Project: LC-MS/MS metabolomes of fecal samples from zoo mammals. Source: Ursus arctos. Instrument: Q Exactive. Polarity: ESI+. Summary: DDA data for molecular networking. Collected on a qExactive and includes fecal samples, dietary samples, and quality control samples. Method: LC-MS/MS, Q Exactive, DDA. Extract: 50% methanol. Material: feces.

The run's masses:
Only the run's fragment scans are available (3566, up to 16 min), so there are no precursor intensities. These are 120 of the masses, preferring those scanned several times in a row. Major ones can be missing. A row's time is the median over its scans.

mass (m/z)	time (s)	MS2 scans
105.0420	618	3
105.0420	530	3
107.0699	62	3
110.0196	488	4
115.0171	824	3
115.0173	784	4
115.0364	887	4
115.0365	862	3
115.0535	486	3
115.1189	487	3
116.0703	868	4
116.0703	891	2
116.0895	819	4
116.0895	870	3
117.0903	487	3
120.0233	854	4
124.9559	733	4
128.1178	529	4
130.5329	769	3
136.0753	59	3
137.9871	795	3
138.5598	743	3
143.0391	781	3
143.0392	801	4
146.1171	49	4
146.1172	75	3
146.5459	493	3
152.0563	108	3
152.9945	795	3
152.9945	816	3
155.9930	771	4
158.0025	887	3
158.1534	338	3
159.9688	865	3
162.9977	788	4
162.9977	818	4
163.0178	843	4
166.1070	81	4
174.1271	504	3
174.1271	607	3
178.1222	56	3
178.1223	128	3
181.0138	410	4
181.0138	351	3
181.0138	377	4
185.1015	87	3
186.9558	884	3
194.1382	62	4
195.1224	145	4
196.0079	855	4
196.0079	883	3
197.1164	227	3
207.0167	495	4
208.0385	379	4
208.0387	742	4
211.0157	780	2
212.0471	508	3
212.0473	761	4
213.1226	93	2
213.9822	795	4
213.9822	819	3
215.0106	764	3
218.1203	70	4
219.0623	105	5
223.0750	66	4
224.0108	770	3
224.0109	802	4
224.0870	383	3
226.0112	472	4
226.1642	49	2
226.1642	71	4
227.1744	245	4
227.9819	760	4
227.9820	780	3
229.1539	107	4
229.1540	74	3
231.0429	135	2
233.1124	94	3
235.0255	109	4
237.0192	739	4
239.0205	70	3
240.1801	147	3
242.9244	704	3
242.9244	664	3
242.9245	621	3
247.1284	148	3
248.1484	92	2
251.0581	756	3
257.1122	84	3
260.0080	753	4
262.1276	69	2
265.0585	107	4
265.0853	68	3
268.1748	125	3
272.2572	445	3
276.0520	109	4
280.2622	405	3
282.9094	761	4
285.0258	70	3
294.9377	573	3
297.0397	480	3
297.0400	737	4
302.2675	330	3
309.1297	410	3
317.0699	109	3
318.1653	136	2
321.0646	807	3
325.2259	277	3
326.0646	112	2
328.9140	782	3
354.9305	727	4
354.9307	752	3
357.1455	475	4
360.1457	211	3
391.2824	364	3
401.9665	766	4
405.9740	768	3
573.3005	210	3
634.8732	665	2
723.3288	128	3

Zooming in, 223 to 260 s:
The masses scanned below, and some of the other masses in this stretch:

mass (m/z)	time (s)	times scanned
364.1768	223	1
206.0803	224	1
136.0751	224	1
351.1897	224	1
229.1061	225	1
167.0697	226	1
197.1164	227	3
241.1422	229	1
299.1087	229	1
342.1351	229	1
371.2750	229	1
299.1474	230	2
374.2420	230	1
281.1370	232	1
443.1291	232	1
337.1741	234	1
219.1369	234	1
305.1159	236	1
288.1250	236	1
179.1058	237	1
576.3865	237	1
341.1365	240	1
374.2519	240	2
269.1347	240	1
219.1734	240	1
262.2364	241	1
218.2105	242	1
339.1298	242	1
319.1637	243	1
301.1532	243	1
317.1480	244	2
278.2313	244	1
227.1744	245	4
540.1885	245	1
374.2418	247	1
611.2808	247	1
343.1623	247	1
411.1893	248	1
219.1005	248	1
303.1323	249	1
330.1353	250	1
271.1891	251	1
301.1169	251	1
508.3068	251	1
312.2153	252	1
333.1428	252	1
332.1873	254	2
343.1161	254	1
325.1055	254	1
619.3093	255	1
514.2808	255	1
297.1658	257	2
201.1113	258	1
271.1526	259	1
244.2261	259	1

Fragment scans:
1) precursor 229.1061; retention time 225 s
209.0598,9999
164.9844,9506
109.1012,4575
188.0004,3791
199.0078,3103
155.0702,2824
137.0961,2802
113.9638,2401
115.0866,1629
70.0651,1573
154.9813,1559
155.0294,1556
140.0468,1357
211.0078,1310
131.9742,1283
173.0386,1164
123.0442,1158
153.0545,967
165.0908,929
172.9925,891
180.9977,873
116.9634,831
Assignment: Small ions: 155.0702 C8H11O3+, 153.0545 C8H9O3+, 137.0961 C9H13O+, 123.0442 C7H7O2+, 109.1012 C8H13+, 70.0651 C4H8N+. Possible markers: 70.0651 (proline immonium). Formula: undetermined. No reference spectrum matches.

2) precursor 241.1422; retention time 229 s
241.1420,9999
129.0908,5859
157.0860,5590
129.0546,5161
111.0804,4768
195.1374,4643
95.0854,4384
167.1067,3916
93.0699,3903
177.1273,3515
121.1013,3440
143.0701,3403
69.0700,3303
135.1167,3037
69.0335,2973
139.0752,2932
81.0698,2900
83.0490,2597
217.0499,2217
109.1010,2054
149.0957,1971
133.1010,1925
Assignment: Ion C13H21O4+, likely [M+H]+ of C13H20O4; structure open. (p = 0.88).
Assigned peaks:
- 69.0335: C4H5O+ loss of C9H16O3
- 69.0700: C5H9+ loss of C8H12O4
- 81.0698: C6H9+ loss of C7H12O4
- 83.0490: C5H7O+ loss of C8H14O3
- 93.0699: C7H9+ loss of C6H12O4
- 95.0854: C7H11+ loss of C6H10O4
- 109.1010: C8H13+ loss of C5H8O4
- 111.0804: C7H11O+ loss of C6H10O3
- 121.1013: C9H13+ loss of C4H8O4
- 129.0546: C6H9O3+ loss of C7H12O
- 129.0908: C7H13O2+ loss of C6H8O2
- 133.1010: C10H13+ loss of C3H8O4
- 135.1167: C10H15+ loss of C3H6O4
- 139.0752: C8H11O2+ loss of C5H10O2
- 143.0701: C7H11O3+ loss of C6H10O
- 149.0957: C10H13O+ loss of C3H8O3
- 157.0860: C8H13O3+ loss of C5H8O
- 167.1067: C10H15O2+ loss of C3H6O2
- 177.1273: C12H17O+ loss of CH2O2 + H2O
- 195.1374: C12H19O2+ loss of CH2O2
- 241.1420: C13H21O4+ precursor

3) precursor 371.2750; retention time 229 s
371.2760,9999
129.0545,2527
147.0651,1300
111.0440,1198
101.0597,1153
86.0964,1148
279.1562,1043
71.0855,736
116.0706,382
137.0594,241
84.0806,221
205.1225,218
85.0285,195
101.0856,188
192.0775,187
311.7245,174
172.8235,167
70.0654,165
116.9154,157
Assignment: Small ions: 147.0651 C6H11O4+, 129.0545 C6H9O3+, 116.0706 C5H10NO2+, 111.0440 C6H7O2+, 101.0597 C5H9O2+, 86.0964 C5H12N+, 85.0285 C4H5O2+, 84.0806 C5H10N+, 71.0855 C5H11+, 70.0654 C4H8N+. Possible markers: 86.0964 (leucine or isoleucine immonium). Formula: undetermined. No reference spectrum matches.

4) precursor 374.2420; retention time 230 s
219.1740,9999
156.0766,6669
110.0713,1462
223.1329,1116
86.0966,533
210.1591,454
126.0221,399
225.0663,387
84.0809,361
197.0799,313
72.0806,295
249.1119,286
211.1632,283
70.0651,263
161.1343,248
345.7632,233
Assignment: Ion C21H32N3O3+, likely [M+H]+ of C21H31N3O3; structure open. (p = 0.95). Class: Carboxylic acids and derivatives.
Assigned peaks:
- 86.0966: C5H12N+
- 110.0713: C5H8N3+
- 156.0766: C6H10N3O2+
- 210.1591: C11H20N3O+ loss of C10H12O2
- 219.1740: C15H23O+ loss of C6H9N3O2
- 223.1329: C13H19O3+ loss of C8H13N3
Chance of each structure for C21H31N3O3 [M+H]+:
- CC(C)(C)c1cc(CNC(Cc2cnc[nH]2)C(=O)O)cc(C(C)(C)C)c1O (in silico) (0.20)
- other (0.80)

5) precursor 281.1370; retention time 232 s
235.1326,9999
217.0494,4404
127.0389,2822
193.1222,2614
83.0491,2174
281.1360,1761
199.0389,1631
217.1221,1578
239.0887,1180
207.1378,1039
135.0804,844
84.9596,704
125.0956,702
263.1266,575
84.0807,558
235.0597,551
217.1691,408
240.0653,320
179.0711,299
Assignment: Ion C15H21O5+, likely [M+H]+ of C15H20O5; structure open. (p = 0.81).
Assigned peaks:
- 83.0491: C5H7O+ loss of C10H14O4
- 125.0956: C8H13O+ loss of C7H8O4
- 127.0389: C6H7O3+ loss of C9H14O2
- 135.0804: C9H11O+ loss of C6H10O4
- 193.1222: C12H17O2+ loss of C3H4O3
- 207.1378: C13H19O2+ loss of C2H2O3
- 217.1221: C14H17O2+ loss of CH2O2 + H2O
- 235.1326: C14H19O3+ loss of CH2O2
- 281.1360: C15H21O5+ precursor

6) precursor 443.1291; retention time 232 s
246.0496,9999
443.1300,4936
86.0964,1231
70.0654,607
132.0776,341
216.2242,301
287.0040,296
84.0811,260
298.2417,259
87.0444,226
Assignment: Small ions: 86.0964 C5H12N+, 70.0654 C4H8N+. Candidate ion formulas, none certain: C19H27N2O6S2+ 0.15. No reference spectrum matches.

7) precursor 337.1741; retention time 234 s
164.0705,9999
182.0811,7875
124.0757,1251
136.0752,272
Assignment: Ion C17H25N2O5+, likely [M+H]+ of C17H24N2O5; structure open. This scan alone may not settle the call. (p = 0.74).
Assigned peaks:
- 124.0757: C7H10NO+
- 164.0705: C9H10NO2+ loss of C8H15NO3
- 182.0811: C9H12NO3+ loss of C8H13NO2

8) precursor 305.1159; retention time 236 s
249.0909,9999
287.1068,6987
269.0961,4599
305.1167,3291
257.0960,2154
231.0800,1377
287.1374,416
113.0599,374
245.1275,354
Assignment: The ion is best explained as C20H17O3+.
Assigned peaks:
- 231.0800: C17H11O+ loss of C3H6O2
- 249.0909: C17H13O2+ loss of C3H4O
- 257.0960: C19H13O+ loss of CH4O2
- 269.0961: C20H13O+ loss of 2 H2O
- 287.1068: C20H15O2+ loss of H2O
- 305.1167: C20H17O3+ precursor

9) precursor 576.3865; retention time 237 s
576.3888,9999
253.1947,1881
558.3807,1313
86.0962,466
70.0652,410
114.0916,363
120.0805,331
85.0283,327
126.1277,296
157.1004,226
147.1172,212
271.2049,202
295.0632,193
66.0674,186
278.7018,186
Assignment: [M+H]+ of C33H53NO7; a weak lead is 3beta-{O-glucopyranosyloxy}-22alphaN-spirosol-5-ene, CC1CCC2(NC1)OC1CC3C4CC=C5CC(OC6OC(CO)C(O)C(O)C6O)CCC5(C)C4CCC3(C)C1C2C or something close to it. (p = 0.57).
Assigned peaks:
- 70.0652: C4H8N+
- 85.0283: C4H5O2+
- 86.0962: C5H12N+
- 114.0916: C6H12NO+
- 120.0805: C8H10N+
- 126.1277: C8H16N+
- 147.1172: C11H15+
- 157.1004: C12H13+
- 253.1947: C19H25+
- 271.2049: C19H27O+
- 576.3888: C33H54NO7+ precursor

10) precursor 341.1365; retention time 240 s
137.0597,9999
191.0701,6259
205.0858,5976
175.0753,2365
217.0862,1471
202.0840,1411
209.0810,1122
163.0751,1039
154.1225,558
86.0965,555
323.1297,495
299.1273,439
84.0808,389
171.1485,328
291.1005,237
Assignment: Ion formula C20H21O5+; adduct and structure open. (p = 1.00).
Assigned peaks:
- 137.0597: C8H9O2+
- 163.0751: C10H11O2+ loss of C10H10O3
- 175.0753: C11H11O2+ loss of C9H10O3
- 191.0701: C11H11O3+ loss of C9H10O2
- 205.0858: C12H13O3+ loss of C8H8O2
- 209.0810: C11H13O4+ loss of C9H8O
- 217.0862: C13H13O3+ loss of C7H8O2
- 299.1273: C18H19O4+ loss of C2H2O

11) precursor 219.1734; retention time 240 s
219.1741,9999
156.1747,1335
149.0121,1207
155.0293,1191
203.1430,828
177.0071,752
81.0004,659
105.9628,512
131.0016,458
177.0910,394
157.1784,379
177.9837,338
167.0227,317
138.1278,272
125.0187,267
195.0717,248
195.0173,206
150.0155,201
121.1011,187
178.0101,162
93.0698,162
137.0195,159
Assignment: Best ion formula, uncertain: C15H23O+. This ion alone may not settle the call.

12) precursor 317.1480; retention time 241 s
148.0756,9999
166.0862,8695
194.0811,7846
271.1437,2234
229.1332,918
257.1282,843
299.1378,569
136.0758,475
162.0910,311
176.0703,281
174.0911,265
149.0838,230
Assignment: Ion formula C17H21N2O4+; adduct and structure open. (p = 0.99).
Assigned peaks:
- 136.0758: C8H10NO+ loss of C9H11NO3
- 148.0756: C9H10NO+ loss of C8H11NO3
- 166.0862: C9H12NO2+ loss of C8H9NO2
- 194.0811: C10H12NO3+ loss of C7H9NO
- 229.1332: C14H17N2O+ loss of C3H4O3
- 257.1282: C15H17N2O2+ loss of C2H4O2
- 271.1437: C16H19N2O2+ loss of CH2O2
- 299.1378: C17H19N2O3+ loss of H2O

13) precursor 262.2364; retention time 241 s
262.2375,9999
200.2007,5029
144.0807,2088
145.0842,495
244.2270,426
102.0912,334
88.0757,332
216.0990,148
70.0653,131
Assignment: Ion C14H32NO3+, likely [M+H]+ of C14H31NO3; structure open. (p = 0.95). Class: Organonitrogen compounds.
Assigned peaks:
- 88.0757: C4H10NO+ loss of C10H22O2
- 102.0912: C5H12NO+ loss of C9H20O2
- 200.2007: C12H26NO+ loss of C2H6O2
- 244.2270: C14H30NO2+ loss of H2O
- 262.2375: C14H32NO3+ precursor
Chance of each structure for C14H31NO3 [M+H]+:
- 2-[2-(2-hydroxyethoxy)ethyl-octylamino]ethanol, CCCCCCCCN(CCO)CCOCCO (0.49)
- other (0.51)

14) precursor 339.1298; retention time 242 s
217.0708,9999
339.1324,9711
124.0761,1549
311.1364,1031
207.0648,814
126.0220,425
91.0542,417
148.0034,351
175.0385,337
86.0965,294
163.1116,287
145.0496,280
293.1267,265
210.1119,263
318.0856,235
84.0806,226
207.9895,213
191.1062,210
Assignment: Ion formula C17H20N2NaO4+; adduct and structure open. This ion alone may not settle the call. (p = 0.97).
Assigned peaks:
- 91.0542: C7H7+
- 124.0761: C7H10NO+
- 207.0648: C11H11O4+ loss of C6H9N2Na
- 217.0708: C10H12NNaO3+•
- 311.1364: C16H20N2NaO3+ loss of CO
- 339.1324: C17H20N2NaO4+ precursor

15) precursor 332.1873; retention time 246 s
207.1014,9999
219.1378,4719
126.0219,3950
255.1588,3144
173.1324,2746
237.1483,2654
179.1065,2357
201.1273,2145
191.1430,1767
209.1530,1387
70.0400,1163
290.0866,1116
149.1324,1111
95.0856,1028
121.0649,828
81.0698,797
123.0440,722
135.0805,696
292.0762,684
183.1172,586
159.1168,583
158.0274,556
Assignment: Best ion formula, uncertain: C16H30NO4S+. This scan alone may not settle the call. (p = 0.87).
Assigned peaks:
- 81.0698: C6H9+
- 95.0856: C7H11+
- 121.0649: C8H9O+
- 123.0440: C7H7O2+
- 135.0805: C9H11O+
- 149.1324: C11H17+ loss of C5H13NO4S
- 158.0274: C6H8NO2S+ loss of C10H22O2
- 159.1168: C12H15+
- 173.1324: C13H17+
- 179.1065: C11H15O2+
- 183.1172: C14H15+
- 191.1430: C13H19O+
- 201.1273: C14H17O+
- 209.1530: C13H21O2+ loss of C3H9NO2S
- 219.1378: C14H19O2+
- 237.1483: C14H21O3+
- 255.1588: C14H23O4+ loss of C2H7NS

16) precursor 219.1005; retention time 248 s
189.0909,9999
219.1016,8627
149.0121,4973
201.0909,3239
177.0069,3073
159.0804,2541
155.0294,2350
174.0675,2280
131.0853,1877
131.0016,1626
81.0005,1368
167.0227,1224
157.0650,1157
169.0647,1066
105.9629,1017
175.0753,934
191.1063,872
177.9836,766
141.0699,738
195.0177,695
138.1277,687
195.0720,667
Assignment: Ion formula C13H15O3+; adduct and structure open. (p = 1.00).
Assigned peaks:
- 131.0853: C10H11+ loss of C3H4O3
- 141.0699: C11H9+ loss of C2H6O3
- 157.0650: C11H9O+ loss of C2H6O2
- 159.0804: C11H11O+ loss of C2H4O2
- 169.0647: C12H9O+
- 174.0675: C11H10O2+•
- 175.0753: C11H11O2+ loss of C2H4O
- 189.0909: C12H13O2+ loss of CH2O
- 191.1063: C12H15O2+ loss of CO
- 201.0909: C13H13O2+ loss of H2O
- 219.1016: C13H15O3+ precursor
Chance of each structure for C13H16O4 [M+H-H2O]+:
- COc1cc(C2OCC3COCC32)ccc1O (0.23)
- COc1cc(C23COCC2COC3)ccc1O (0.08)
- CC(=O)c1ccc2c(c1)C(O)C(C(C)(C)O)O2 (0.04)
- other (0.65)

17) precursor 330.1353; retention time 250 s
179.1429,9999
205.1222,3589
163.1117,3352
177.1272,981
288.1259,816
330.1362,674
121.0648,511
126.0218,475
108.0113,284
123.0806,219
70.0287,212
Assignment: Best ion formula, uncertain: C15H24NO5S+. (p = 0.76).
Assigned peaks:
- 121.0648: C8H9O+
- 126.0218: C2H8NO3S+
- 163.1117: C11H15O+ loss of C4H9NO4S
- 177.1272: C12H17O+ loss of C3H7NO4S
- 179.1429: C12H19O+ loss of C3H5NO4S
- 205.1222: C13H17O2+ loss of C2H7NO3S
- 288.1259: C13H22NO4S+ loss of C2H2O
- 330.1362: C15H24NO5S+ precursor
Chance of each structure for C15H25NO6S [M+H-H2O]+:
- CCCCCc1cc(C)c(C(O)CC(=O)NCCS(=O)(=O)O)o1 (in silico) (0.11)
- other (0.89)

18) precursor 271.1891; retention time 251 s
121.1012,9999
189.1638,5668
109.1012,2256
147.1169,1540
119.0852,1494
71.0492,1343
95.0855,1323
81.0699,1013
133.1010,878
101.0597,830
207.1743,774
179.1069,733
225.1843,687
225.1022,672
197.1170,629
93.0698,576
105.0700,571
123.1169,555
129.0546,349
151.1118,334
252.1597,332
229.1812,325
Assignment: Ion C15H27O4+, likely [M+H]+ of C15H26O4; structure open. (p = 0.92).
Assigned peaks:
- 71.0492: C4H7O+
- 81.0699: C6H9+ loss of C9H18O4
- 93.0698: C7H9+ loss of C8H18O4
- 95.0855: C7H11+ loss of C8H16O4
- 101.0597: C5H9O2+ loss of C10H18O2
- 105.0700: C8H9+
- 109.1012: C8H13+ loss of C7H14O4
- 119.0852: C9H11+
- 121.1012: C9H13+ loss of C6H14O4
- 123.1169: C9H15+ loss of C6H12O4
- 133.1010: C10H13+
- 147.1169: C11H15+
- 189.1638: C14H21+
- 197.1170: C11H17O3+ loss of C4H10O
- 207.1743: C14H23O+ loss of CH2O2 + H2O
- 225.1843: C14H25O2+ loss of CH2O2

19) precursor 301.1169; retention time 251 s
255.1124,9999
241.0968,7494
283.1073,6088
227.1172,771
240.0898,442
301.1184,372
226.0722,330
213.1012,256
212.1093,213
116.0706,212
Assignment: Ion C16H17N2O4+, likely [M+H]+ of C16H16N2O4; structure open. (p = 0.86).
Assigned peaks:
- 227.1172: C14H15N2O+ loss of C2H2O3
- 241.0968: C14H13N2O2+ loss of C2H4O2
- 255.1124: C15H15N2O2+ loss of CH2O2
- 283.1073: C16H15N2O3+ loss of H2O
- 301.1184: C16H17N2O4+ precursor
Chance of each structure for C16H16N2O4 [M+H]+:
- C=CC1=C(C)C(=CC2=C(C)C(=CCC(=O)O)C(=O)N2)NC1=O (in silico) (0.05)
- C=CC1=C(C)C(=O)NC1=CC1=C(C)C(=CCC(=O)O)C(=O)N1 (in silico) (0.05)
- other (0.90)

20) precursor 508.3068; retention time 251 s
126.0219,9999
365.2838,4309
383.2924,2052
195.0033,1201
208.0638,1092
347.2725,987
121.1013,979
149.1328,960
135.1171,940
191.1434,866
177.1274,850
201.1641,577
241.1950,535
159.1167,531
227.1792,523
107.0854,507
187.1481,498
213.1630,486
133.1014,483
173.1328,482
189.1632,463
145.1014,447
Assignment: Ion formula C28H46NO5S+; adduct and structure open. (p = 0.99).
Assigned peaks:
- 107.0854: C8H11+
- 121.1013: C9H13+
- 126.0219: C2H8NO3S+
- 133.1014: C10H13+
- 135.1171: C10H15+
- 145.1014: C11H13+
- 149.1328: C11H17+
- 159.1167: C12H15+
- 173.1328: C13H17+
- 177.1274: C12H17O+
- 187.1481: C14H19+
- 189.1632: C14H21+
- 191.1434: C13H19O+
- 201.1641: C15H21+
- 208.0638: C7H14NO4S+
- 213.1630: C16H21+
- 227.1792: C17H23+
- 241.1950: C18H25+
- 347.2725: C26H35+
- 365.2838: C26H37O+

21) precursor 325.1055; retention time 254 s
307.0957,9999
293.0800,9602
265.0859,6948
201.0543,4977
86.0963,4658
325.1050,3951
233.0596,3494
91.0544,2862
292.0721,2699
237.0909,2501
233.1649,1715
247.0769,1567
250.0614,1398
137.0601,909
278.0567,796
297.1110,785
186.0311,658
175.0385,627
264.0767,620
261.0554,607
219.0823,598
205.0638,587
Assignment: Losses from the precursor: H2O to 307.0957, CH4O to 293.0800, C2H4O2 to 265.0859. Small ions: 137.0601 C8H9O2+, 91.0544 C7H7+, 86.0963 C5H12N+. Possible markers: 91.0544 (benzyl or tropylium), 86.0963 (leucine or isoleucine immonium). Formula: undetermined. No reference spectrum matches.

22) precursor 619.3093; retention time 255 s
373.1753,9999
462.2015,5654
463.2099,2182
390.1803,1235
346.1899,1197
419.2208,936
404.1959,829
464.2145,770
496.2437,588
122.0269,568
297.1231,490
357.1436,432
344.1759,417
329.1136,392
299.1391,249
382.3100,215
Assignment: Formula: undetermined. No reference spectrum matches.

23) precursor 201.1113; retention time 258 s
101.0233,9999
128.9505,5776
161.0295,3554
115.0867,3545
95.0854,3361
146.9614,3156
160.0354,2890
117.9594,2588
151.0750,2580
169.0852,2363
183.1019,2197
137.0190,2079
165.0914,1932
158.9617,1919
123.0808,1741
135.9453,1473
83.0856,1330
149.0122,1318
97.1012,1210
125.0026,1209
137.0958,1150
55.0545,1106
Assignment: Ion formula C10H17O4+; adduct and structure open. Some main peaks are unassigned, so the spectrum may be mixed.

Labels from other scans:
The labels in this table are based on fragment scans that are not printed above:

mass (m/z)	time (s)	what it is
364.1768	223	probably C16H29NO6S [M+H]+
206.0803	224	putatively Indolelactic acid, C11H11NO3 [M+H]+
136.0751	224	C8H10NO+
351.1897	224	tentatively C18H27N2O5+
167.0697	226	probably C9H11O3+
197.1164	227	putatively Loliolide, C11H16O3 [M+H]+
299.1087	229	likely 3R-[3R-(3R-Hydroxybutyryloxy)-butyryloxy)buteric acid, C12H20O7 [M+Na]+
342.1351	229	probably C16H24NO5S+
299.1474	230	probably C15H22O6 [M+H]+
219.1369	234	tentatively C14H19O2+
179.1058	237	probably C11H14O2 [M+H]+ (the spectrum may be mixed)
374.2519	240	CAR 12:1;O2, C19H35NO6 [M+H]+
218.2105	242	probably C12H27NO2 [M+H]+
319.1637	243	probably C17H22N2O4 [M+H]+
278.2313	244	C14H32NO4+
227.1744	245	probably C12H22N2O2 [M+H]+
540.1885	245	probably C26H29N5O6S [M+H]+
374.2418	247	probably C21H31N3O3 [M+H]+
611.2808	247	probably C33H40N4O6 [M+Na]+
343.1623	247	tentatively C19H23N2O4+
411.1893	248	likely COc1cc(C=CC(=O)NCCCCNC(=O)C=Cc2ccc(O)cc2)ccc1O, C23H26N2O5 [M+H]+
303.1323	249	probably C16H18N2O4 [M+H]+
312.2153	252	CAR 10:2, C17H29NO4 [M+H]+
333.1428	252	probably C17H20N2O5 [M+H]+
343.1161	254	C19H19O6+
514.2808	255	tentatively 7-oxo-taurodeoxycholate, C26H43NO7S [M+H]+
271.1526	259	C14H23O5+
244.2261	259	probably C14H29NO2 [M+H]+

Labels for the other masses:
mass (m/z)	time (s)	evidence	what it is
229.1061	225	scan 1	not assigned
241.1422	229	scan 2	probably C13H20O4 [M+H]+
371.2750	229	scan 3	not assigned
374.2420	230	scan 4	probably C21H31N3O3 [M+H]+
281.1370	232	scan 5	probably C15H20O5 [M+H]+
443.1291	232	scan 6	not assigned
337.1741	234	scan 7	probably C17H24N2O5 [M+H]+
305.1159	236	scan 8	C20H17O3+
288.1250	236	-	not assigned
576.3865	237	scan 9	tentatively 3beta-{O-glucopyranosyloxy}-22alphaN-spirosol-5-ene or an isomer, C33H53NO7 [M+H]+
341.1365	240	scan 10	C20H21O5+
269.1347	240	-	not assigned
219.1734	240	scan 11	tentatively C15H23O+
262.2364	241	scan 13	probably C14H31NO3 [M+H]+
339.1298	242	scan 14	probably C17H20N2NaO4+
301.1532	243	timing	probably [M+H-H2O]+ of the molecule that gives 319.1637 (C17H22N2O4)
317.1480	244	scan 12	C17H21N2O4+
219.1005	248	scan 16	C13H15O3+
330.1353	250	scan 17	tentatively C15H24NO5S+
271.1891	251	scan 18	probably C15H26O4 [M+H]+
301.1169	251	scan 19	probably C16H16N2O4 [M+H]+
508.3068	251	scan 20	C28H46NO5S+
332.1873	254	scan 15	tentatively C16H30NO4S+
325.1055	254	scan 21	not assigned
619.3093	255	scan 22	not assigned
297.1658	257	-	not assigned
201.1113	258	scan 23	probably C10H17O4+ (the spectrum may be mixed)

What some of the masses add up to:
- At 243 s, 2 masses probably come from one molecule, C17H22N2O4: 319.1637 [M+H]+ and 301.1532 [M+H-H2O]+.